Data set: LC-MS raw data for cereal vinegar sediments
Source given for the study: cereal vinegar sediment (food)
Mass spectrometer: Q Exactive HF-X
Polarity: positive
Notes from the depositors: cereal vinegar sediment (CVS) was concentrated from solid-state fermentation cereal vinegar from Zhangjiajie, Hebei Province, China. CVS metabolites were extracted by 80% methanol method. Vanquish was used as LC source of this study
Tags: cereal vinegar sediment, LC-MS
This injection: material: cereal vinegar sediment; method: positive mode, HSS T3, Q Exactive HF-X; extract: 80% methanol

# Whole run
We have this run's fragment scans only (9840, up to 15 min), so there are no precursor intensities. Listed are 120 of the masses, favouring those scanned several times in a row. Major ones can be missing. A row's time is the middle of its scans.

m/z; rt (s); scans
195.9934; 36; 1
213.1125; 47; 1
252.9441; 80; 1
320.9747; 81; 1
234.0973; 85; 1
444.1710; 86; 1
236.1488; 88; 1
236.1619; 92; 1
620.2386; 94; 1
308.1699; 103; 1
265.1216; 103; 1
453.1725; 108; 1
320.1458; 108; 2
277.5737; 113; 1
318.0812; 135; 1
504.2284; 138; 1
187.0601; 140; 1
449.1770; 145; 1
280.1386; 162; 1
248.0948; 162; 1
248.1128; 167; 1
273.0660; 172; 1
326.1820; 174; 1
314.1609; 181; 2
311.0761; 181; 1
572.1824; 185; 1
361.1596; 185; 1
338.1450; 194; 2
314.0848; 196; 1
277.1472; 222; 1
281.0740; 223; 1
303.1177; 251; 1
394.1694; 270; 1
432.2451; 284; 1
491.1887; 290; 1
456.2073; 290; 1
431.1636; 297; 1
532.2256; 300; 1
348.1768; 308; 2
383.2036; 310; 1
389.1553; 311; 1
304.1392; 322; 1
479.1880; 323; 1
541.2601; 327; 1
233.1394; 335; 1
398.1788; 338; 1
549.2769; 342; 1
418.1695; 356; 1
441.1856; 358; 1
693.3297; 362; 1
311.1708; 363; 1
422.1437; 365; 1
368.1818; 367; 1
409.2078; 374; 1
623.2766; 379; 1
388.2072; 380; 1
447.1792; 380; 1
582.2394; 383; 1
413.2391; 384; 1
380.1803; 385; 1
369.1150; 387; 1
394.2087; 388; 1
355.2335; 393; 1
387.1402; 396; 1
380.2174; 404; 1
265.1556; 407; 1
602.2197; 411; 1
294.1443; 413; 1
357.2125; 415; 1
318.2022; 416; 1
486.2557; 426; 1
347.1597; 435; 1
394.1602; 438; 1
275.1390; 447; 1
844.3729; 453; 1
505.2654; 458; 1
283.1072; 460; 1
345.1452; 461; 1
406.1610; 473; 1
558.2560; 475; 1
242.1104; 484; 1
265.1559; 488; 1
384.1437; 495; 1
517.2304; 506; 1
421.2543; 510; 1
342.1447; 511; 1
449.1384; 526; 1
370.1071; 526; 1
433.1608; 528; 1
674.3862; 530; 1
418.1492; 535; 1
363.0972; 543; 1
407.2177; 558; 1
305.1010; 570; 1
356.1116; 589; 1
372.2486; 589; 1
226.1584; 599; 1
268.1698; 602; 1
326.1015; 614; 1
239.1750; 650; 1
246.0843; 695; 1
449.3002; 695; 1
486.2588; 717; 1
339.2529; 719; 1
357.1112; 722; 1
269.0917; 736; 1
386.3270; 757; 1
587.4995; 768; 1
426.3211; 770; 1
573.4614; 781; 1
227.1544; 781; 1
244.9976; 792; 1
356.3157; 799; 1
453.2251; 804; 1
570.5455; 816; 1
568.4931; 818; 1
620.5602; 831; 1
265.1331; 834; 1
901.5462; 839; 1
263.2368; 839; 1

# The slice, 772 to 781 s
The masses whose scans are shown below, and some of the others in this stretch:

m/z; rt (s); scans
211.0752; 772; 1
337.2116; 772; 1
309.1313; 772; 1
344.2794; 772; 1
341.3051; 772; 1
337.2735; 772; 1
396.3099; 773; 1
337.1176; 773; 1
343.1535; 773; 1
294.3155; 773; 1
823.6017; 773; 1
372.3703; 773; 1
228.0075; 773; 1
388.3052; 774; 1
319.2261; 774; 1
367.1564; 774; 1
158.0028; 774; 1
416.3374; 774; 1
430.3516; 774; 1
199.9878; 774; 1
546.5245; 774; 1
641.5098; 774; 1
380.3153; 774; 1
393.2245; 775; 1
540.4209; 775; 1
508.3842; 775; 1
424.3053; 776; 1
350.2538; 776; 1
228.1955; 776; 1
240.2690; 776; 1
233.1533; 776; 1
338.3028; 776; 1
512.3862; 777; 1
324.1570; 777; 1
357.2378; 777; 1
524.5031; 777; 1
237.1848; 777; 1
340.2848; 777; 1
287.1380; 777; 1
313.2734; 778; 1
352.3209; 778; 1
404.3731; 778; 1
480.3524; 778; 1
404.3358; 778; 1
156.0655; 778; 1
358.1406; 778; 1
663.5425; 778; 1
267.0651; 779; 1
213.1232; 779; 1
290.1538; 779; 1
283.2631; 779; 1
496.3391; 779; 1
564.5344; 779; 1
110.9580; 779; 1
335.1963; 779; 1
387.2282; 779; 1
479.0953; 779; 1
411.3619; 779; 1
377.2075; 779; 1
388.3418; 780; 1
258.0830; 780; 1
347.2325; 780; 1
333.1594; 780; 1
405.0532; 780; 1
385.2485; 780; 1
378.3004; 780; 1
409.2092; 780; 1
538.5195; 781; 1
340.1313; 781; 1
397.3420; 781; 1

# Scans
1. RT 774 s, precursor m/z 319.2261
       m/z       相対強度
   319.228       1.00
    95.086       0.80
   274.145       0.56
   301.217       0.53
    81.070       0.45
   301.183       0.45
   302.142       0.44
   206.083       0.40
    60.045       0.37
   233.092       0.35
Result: Ion formula C20H31O3+; adduct and structure open. (p = 1.00).
Peak formulas, by exact mass: m/z 81.070 C6H9+; m/z 95.086 C7H11+; m/z 301.217 C20H29O2+ (H2O lost); m/z 319.228 C20H31O3+ precursor

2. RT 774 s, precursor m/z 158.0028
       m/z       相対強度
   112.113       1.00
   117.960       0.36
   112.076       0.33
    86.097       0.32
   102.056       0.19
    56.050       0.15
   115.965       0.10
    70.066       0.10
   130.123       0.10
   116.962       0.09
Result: No confident match or formula.

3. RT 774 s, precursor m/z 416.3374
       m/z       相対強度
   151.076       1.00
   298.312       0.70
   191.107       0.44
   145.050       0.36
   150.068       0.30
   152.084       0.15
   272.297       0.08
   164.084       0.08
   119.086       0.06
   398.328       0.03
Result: Formula C23H45NO5 ([M+H]+), rings plus double bonds: 2. No structure assigned.
Peak formulas, by exact mass: m/z 119.086 C9H11+; m/z 145.050 C6H9O4+; m/z 150.068 C9H10O2+•; m/z 151.076 C9H11O2+; m/z 152.084 C9H12O2+•; m/z 191.107 C12H15O2+; m/z 298.312 C19H40NO+

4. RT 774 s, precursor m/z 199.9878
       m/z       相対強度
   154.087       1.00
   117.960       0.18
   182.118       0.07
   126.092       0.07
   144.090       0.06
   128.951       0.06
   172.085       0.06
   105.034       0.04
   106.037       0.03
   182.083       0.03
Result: No confident match or formula.

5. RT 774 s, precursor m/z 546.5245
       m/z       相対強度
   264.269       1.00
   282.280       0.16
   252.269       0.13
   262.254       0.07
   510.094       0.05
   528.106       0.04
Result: Lipid: Cer 18:1;O2/18:1 (C36H69NO3, [M+H-H2O]+).
Peak formulas, by exact mass: m/z 252.269 C17H34N+; m/z 262.254 C18H32N+; m/z 264.269 C18H34N+; m/z 282.280 C18H36NO+

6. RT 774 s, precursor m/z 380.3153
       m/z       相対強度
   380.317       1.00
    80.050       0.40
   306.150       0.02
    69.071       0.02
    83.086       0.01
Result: Tentative composition C23H42NO3+. (p = 0.56).
Peak formulas, by exact mass: m/z 80.050 C5H6N+; m/z 380.317 C23H42NO3+ precursor

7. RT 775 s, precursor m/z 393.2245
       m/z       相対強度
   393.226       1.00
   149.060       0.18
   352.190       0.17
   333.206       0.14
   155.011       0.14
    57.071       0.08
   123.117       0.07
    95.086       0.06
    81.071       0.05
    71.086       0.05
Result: Tentative composition C20H34NaO6+. The call may need more than this one scan. (p = 0.63).
Peak formulas, by exact mass: m/z 57.071 C4H9+; m/z 71.086 C5H11+; m/z 81.071 C6H9+; m/z 95.086 C7H11+; m/z 123.117 C9H15+; m/z 149.060 C9H9O2+; m/z 333.206 C18H30NaO4+ (C2H4O2 lost); m/z 393.226 C20H34NaO6+ precursor
Possible structures for C20H34O6 [M+Na]+ (probability): 0.29 TXB2, CCCCCC(O)C=CC1OC(O)CC(O)C1CC=CCCCC(=O)O; 0.04 6-keto-PGF1a, CCCCCC(O)C=CC1C(O)CC(O)C1CC(=O)CCCCC(=O)O; 0.67 other

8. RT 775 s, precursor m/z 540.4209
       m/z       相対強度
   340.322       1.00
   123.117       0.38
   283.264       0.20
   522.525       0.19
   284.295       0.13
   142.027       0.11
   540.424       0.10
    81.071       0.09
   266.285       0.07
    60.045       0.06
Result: Fragments with one fitting formula: 123.117 C9H15+, 81.071 C6H9+, 60.045 C2H6NO+.

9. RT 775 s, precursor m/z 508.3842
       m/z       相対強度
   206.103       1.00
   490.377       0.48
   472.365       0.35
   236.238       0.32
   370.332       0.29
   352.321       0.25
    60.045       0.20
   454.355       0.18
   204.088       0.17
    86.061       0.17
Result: C26H54NO8+; most likely C26H53NO8 as [M+H]+. No structure assigned. (p = 0.95).
Peak formulas, by exact mass: m/z 60.045 C2H6NO+; m/z 86.061 C4H8NO+; m/z 204.088 C8H14NO5+; m/z 206.103 C8H16NO5+; m/z 236.238 C16H30N+; m/z 454.355 C26H48NO5+ (3 H2O lost); m/z 472.365 C26H50NO6+ (2 H2O lost); m/z 490.377 C26H52NO7+ (H2O lost)

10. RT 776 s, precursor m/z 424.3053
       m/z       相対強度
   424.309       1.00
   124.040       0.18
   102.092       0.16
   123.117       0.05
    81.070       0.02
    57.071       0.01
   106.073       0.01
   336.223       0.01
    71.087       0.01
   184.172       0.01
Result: Tentative composition C24H42NO5+. A better scan would help confirm this. (p = 0.87).
Peak formulas, by exact mass: m/z 57.071 C4H9+; m/z 71.087 C5H11+; m/z 81.070 C6H9+; m/z 102.092 C5H12NO+; m/z 123.117 C9H15+; m/z 124.040 C6H6NO2+; m/z 424.309 C24H42NO5+ precursor

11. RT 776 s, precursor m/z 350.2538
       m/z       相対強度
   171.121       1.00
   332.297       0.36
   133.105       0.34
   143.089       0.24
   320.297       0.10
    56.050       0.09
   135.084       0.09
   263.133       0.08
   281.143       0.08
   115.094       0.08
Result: Unassigned.

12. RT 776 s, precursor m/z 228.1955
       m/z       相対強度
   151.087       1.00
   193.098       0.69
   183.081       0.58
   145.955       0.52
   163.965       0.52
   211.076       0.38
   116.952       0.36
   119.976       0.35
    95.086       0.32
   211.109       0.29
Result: Tentative composition C13H26NO2+. Much of the strong signal is not assigned to this ion.

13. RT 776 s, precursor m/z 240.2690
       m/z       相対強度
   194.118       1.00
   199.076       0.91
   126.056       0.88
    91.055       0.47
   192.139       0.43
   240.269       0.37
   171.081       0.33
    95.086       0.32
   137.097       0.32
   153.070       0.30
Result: Unassigned.

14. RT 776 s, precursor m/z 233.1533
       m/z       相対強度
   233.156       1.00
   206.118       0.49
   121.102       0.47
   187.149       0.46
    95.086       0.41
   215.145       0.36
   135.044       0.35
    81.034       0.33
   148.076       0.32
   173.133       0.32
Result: Ion formula C15H21O2+; adduct and structure open. (p = 0.99).
Peak formulas, by exact mass: m/z 81.034 C5H5O+; m/z 95.086 C7H11+; m/z 121.102 C9H13+; m/z 135.044 C8H7O2+ (C7H14 lost); m/z 173.133 C13H17+ (C2H4O2 lost); m/z 187.149 C14H19+ (CH2O2 lost); m/z 215.145 C15H19O+ (H2O lost); m/z 233.156 C15H21O2+ precursor

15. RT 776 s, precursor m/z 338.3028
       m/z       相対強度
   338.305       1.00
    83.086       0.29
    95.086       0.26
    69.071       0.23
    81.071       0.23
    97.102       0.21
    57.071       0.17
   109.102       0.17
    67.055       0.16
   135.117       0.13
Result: Fragments with one fitting formula: 135.117 C10H15+, 109.102 C8H13+, 97.102 C7H13+, 95.086 C7H11+, 83.086 C6H11+, 81.071 C6H9+, 69.071 C5H9+, 67.055 C5H7+, 57.071 C4H9+.

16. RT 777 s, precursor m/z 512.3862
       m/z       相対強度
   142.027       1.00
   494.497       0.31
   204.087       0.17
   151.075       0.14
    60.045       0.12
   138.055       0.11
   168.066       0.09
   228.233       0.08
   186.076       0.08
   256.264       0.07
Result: Tentative composition C29H55NO4P+. (p = 0.67).
Peak formulas, by exact mass: m/z 60.045 C2H6NO+; m/z 142.027 C2H9NO4P+; m/z 228.233 C14H30NO+; m/z 256.264 C16H34NO+

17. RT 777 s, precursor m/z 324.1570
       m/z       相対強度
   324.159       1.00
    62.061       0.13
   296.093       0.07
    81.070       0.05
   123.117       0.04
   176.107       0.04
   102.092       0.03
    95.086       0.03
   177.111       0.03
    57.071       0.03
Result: Fragments with one fitting formula: 123.117 C9H15+, 102.092 C5H12NO+, 95.086 C7H11+, 81.070 C6H9+, 62.061 C2H8NO+, 57.071 C4H9+.

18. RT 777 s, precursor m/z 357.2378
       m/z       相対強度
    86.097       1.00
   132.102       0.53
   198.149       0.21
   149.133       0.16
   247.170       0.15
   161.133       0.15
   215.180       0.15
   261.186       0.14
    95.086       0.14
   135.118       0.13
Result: Tentative formulas, best first: C18H33N2O5+ 0.65. Top candidate: [M+H]+ of C18H32N2O5. Under C18H33N2O5+: peaks explained: 261.186 C17H25O2+, 247.170 C16H23O2+, 215.180 C16H23+, 198.149 C11H20NO2+, 161.133 C12H17+, 149.133 C11H17+, 135.118 C10H15+, 132.102 C6H14NO2+, 95.086 C7H11+, 86.097 C5H12N+.

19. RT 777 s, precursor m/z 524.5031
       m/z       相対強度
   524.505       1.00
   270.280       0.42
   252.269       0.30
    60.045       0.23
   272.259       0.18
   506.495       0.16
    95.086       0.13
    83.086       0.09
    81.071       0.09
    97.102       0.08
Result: Likely the lipid Cer 33:0;O3 (C33H67NO4, [M+H-H2O]+). (p = 0.76).
Peak formulas, by exact mass: m/z 60.045 C2H6NO+; m/z 81.071 C6H9+; m/z 83.086 C6H11+; m/z 95.086 C7H11+; m/z 97.102 C7H13+; m/z 252.269 C17H34N+; m/z 270.280 C17H36NO+; m/z 272.259 C16H34NO2+; m/z 506.495 C33H64NO2+ (H2O lost); m/z 524.505 C33H66NO3+ precursor

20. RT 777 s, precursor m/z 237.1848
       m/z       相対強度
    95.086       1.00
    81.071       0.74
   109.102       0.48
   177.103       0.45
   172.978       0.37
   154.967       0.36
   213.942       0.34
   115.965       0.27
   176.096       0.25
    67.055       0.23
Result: Ion formula C15H25O2+; adduct and structure open.

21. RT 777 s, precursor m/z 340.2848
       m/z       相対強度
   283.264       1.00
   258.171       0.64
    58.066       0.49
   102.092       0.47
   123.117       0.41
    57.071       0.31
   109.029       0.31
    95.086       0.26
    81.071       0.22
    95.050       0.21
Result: Tentative composition C20H38NO3+. (p = 0.77).
Peak formulas, by exact mass: m/z 57.071 C4H9+; m/z 58.066 C3H8N+; m/z 81.071 C6H9+; m/z 95.050 C6H7O+; m/z 95.086 C7H11+; m/z 102.092 C5H12NO+; m/z 109.029 C6H5O2+; m/z 123.117 C9H15+; m/z 283.264 C18H35O2+ (C2H3NO lost)
Possible structures for C20H37NO3 [M+H]+ (probability): 0.10 (2,2,6,6-tetramethylpiperidin-4-yl) 10-oxoundecanoate, CC(=O)CCCCCCCCC(=O)OC1CC(C)(C)NC(C)(C)C1; 0.04 CCCCCCCCCC(=O)C(=O)OC1CC(C)(C)NC(C)(C)C1 (in silico); 0.86 other

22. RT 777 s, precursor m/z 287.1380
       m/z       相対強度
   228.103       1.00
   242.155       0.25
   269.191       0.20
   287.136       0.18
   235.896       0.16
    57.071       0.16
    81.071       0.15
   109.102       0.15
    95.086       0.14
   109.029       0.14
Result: Tentative composition C16H19N2O3+. A better scan would help confirm this. (p = 0.81).
Peak formulas, by exact mass: m/z 57.071 C4H9+; m/z 81.071 C6H9+; m/z 95.086 C7H11+; m/z 109.029 C6H5O2+; m/z 109.102 C8H13+; m/z 228.103 C14H14NO2+ (C2H5NO lost)

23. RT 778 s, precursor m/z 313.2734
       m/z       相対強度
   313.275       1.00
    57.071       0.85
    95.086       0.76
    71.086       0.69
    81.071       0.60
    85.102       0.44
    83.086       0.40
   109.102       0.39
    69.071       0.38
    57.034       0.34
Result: Likely the lipid MG 16:0 (C19H38O4, [M+H-H2O]+). (p = 0.78).
Peak formulas, by exact mass: m/z 57.034 C3H5O+; m/z 57.071 C4H9+; m/z 69.071 C5H9+; m/z 71.086 C5H11+; m/z 81.071 C6H9+; m/z 83.086 C6H11+; m/z 85.102 C6H13+; m/z 95.086 C7H11+; m/z 109.102 C8H13+; m/z 313.275 C19H37O3+ precursor

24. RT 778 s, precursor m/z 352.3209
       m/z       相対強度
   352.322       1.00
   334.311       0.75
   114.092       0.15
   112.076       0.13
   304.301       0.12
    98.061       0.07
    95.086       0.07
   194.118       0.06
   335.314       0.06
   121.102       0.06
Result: Ion formula C22H42NO2+; adduct and structure open. (p = 0.99).
Peak formulas, by exact mass: m/z 95.086 C7H11+; m/z 98.061 C5H8NO+; m/z 112.076 C6H10NO+; m/z 114.092 C6H12NO+; m/z 121.102 C9H13+; m/z 304.301 C21H38N+ (CH4O2 lost); m/z 334.311 C22H40NO+ (H2O lost); m/z 352.322 C22H42NO2+ precursor

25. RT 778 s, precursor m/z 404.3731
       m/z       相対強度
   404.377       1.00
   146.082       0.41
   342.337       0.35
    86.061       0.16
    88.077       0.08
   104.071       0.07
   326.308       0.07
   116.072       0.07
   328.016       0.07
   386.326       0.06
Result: Tentative formulas, best first: C23H50NO4+ 0.67. Under C23H50NO4+: peaks explained: 342.337 C21H44NO2+, 326.308 C20H40NO2+.

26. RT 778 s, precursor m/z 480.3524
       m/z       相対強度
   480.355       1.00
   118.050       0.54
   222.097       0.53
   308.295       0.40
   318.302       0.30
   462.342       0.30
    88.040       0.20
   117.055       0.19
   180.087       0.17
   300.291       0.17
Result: Tentative composition C24H50NO8+. (p = 0.50).
Peak formulas, by exact mass: m/z 88.040 C3H6NO2+; m/z 117.055 C5H9O3+; m/z 118.050 C4H8NO3+; m/z 180.087 C6H14NO5+; m/z 222.097 C8H16NO6+; m/z 300.291 C18H38NO2+; m/z 318.302 C18H40NO3+; m/z 480.355 C24H50NO8+ precursor

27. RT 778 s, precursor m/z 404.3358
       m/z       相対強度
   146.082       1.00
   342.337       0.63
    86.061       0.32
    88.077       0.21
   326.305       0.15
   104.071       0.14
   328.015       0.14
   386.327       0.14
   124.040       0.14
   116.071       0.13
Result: Tentative formulas, best first: C22H46NO5+ 0.81. Under C22H46NO5+: fragment formulas: 342.337 C21H44NO2+, 146.082 C6H12NO3+, 124.040 C6H6NO2+, 116.071 C5H10NO2+, 104.071 C4H10NO2+, 88.077 C4H10NO+, 86.061 C4H8NO+. Precursor loses H2O to 386.327.

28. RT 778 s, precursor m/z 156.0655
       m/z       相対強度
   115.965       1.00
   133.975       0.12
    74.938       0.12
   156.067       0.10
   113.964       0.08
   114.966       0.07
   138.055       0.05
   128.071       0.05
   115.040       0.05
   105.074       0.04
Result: Tentative composition C7H10NO3+. The call may need more than this one scan. Much of the strong signal is not assigned to this ion.

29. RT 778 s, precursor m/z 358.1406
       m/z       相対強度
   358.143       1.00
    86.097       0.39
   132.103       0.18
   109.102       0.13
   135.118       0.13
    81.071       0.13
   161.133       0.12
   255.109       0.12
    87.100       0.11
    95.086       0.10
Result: Fragments with one fitting formula: 161.133 C12H17+, 135.118 C10H15+, 132.103 C6H14NO2+, 109.102 C8H13+, 95.086 C7H11+, 86.097 C5H12N+, 81.071 C6H9+.

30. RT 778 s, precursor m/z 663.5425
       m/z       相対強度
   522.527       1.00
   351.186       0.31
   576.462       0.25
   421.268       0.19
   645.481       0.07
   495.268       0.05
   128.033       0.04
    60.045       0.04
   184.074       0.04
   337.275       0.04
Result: Likely the lipid PE-Cer 34:0;O2 (C36H75N2O6P, [M+H]+). (p = 0.88).
Peak formulas, by exact mass: m/z 60.045 C2H6NO+; m/z 184.074 C5H15NO4P+; m/z 522.527 C34H68NO2+

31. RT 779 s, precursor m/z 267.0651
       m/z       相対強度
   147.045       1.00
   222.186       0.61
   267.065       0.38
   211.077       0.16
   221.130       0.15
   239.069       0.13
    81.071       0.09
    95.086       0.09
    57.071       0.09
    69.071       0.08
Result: Ion formula C16H11O4+; adduct and structure open. (p = 0.92).
Peak formulas, by exact mass: m/z 147.045 C9H7O2+; m/z 211.077 C14H11O2+ (C2O2 lost); m/z 267.065 C16H11O4+ precursor

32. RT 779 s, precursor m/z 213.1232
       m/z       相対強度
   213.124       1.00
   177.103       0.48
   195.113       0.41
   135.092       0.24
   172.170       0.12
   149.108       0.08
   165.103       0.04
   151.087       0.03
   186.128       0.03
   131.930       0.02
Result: C10H17N2O3+; most likely C10H16N2O3 as [M+H]+. No structure assigned. (p = 0.98).
Peak formulas, by exact mass: m/z 135.092 C8H11N2+ (C2H6O3 lost); m/z 149.108 C9H13N2+ (CH2O2 + H2O lost); m/z 151.087 C8H11N2O+ (C2H6O2 lost); m/z 165.103 C9H13N2O+ (CH4O2 lost); m/z 177.103 C10H13N2O+ (2 H2O lost); m/z 195.113 C10H15N2O2+ (H2O lost); m/z 213.124 C10H17N2O3+ precursor
Possible structures for C10H16N2O3 [M+H]+ (probability): 0.08 Cc1cnc(C)c(CC(O)C(O)CO)n1 (in silico); 0.07 4-(5,6-dimethylpyrazin-2-yl)butane-1,2,3-triol, Cc1ncc(CC(O)C(O)CO)nc1C; 0.04 Cc1cnc(CC(O)C(O)CO)c(C)n1 (in silico); 0.81 other

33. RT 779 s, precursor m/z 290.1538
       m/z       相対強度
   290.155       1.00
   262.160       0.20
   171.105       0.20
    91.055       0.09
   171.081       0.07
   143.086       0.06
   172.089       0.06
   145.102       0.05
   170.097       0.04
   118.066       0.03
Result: Tentative composition C20H20NO+. (p = 0.84).
Peak formulas, by exact mass: m/z 91.055 C7H7+; m/z 118.066 C8H8N+; m/z 143.086 C11H11+; m/z 145.102 C11H13+; m/z 170.097 C12H12N+; m/z 171.081 C12H11O+; m/z 171.105 C12H13N+•; m/z 172.089 C12H12O+•; m/z 262.160 C19H20N+ (CO lost); m/z 290.155 C20H20NO+ precursor

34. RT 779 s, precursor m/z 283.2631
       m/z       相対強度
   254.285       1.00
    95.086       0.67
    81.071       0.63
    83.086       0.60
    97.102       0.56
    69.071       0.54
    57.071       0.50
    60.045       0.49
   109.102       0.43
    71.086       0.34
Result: Ion formula C18H35O2+; adduct and structure open. (p = 0.99).
Peak formulas, by exact mass: m/z 57.071 C4H9+; m/z 69.071 C5H9+; m/z 71.086 C5H11+; m/z 81.071 C6H9+; m/z 83.086 C6H11+; m/z 95.086 C7H11+; m/z 97.102 C7H13+; m/z 109.102 C8H13+

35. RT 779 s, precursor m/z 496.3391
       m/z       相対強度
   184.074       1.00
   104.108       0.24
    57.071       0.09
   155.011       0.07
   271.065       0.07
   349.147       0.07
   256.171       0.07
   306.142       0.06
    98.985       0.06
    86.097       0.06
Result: Fragments are those of a lysophosphatidylcholine. Mass fits LPC 16:0, C24H50NO7P, as [M+H]+. Branching and the place of the chain on the backbone are not determined.
Peak formulas, by exact mass: m/z 57.071 C4H9+; m/z 86.097 C5H12N+; m/z 98.985 H4O4P+; m/z 104.108 C5H14NO+; m/z 155.011 C3H8O5P+; m/z 184.074 C5H15NO4P+; m/z 256.171 C17H22NO+

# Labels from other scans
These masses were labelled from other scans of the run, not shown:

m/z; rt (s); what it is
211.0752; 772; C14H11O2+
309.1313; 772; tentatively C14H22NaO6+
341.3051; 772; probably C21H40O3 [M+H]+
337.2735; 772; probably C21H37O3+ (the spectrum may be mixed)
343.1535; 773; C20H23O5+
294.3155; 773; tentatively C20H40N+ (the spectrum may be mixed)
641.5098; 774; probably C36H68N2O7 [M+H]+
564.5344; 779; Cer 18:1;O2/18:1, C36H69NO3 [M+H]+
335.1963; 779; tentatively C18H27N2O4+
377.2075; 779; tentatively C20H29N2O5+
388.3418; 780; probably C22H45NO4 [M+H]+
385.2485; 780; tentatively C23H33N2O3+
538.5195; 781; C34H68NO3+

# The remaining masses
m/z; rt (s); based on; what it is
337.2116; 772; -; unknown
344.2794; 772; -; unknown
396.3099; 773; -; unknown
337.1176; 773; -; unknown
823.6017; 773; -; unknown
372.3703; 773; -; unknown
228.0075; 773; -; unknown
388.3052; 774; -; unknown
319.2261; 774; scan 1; C20H31O3+
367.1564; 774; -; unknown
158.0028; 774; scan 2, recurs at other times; unknown (perhaps background, or a peak's tail)
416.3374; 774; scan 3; probably C23H45NO5 [M+H]+
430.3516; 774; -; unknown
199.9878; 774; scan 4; unknown
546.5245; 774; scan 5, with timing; probably [M+H-H2O]+ of the molecule that gives 564.5344 (Cer 18:1;O2/18:1)
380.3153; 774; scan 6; tentatively C23H42NO3+
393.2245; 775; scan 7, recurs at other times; tentatively C20H34NaO6+ (perhaps background, or a peak's tail)
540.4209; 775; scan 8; unknown
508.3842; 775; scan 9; probably C26H53NO8 [M+H]+
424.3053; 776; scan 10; tentatively C24H42NO5+
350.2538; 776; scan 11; unknown
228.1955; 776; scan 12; tentatively C13H26NO2+ (the spectrum may be mixed)
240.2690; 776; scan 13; unknown
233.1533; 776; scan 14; C15H21O2+
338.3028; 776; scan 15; unknown
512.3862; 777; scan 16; tentatively C29H55NO4P+
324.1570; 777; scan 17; unknown
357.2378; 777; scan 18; unknown
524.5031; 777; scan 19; likely Cer 33:0;O3, C33H67NO4 [M+H-H2O]+
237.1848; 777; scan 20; probably C15H25O2+
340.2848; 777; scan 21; tentatively C20H38NO3+
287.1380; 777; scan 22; tentatively C16H19N2O3+
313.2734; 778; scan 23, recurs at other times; likely MG 16:0, C19H38O4 [M+H-H2O]+ (perhaps background, or a peak's tail)
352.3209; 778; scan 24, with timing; probably [M+H-2H2O]+ of the molecule that gives 388.3418 (C22H45NO4)
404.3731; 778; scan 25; unknown
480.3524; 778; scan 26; tentatively C24H50NO8+
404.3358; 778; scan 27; unknown
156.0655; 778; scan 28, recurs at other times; tentatively C7H10NO3+ (the spectrum may be mixed) (perhaps background, or a peak's tail)
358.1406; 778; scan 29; unknown
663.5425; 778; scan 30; likely PE-Cer 34:0;O2, C36H75N2O6P [M+H]+
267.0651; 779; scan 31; C16H11O4+
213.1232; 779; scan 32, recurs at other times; probably C10H16N2O3 [M+H]+ (perhaps background, or a peak's tail)
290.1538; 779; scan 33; tentatively C20H20NO+
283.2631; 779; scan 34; C18H35O2+
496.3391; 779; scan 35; LPC 16:0, C24H50NO7P [M+H]+
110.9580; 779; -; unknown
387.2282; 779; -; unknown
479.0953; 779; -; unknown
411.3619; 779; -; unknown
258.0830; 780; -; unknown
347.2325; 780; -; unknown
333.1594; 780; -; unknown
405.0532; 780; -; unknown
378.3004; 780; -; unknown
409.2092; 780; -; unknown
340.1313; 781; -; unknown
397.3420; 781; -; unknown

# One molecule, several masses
- At 779 s, 2 masses probably come from one molecule, Cer 18:1;O2/18:1 (C36H69NO3): 564.5344 [M+H]+ and 546.5245 [M+H-H2O]+.
- At 780 s, 2 masses probably come from one molecule, C22H45NO4: 388.3418 [M+H]+ and 352.3209 [M+H-2H2O]+.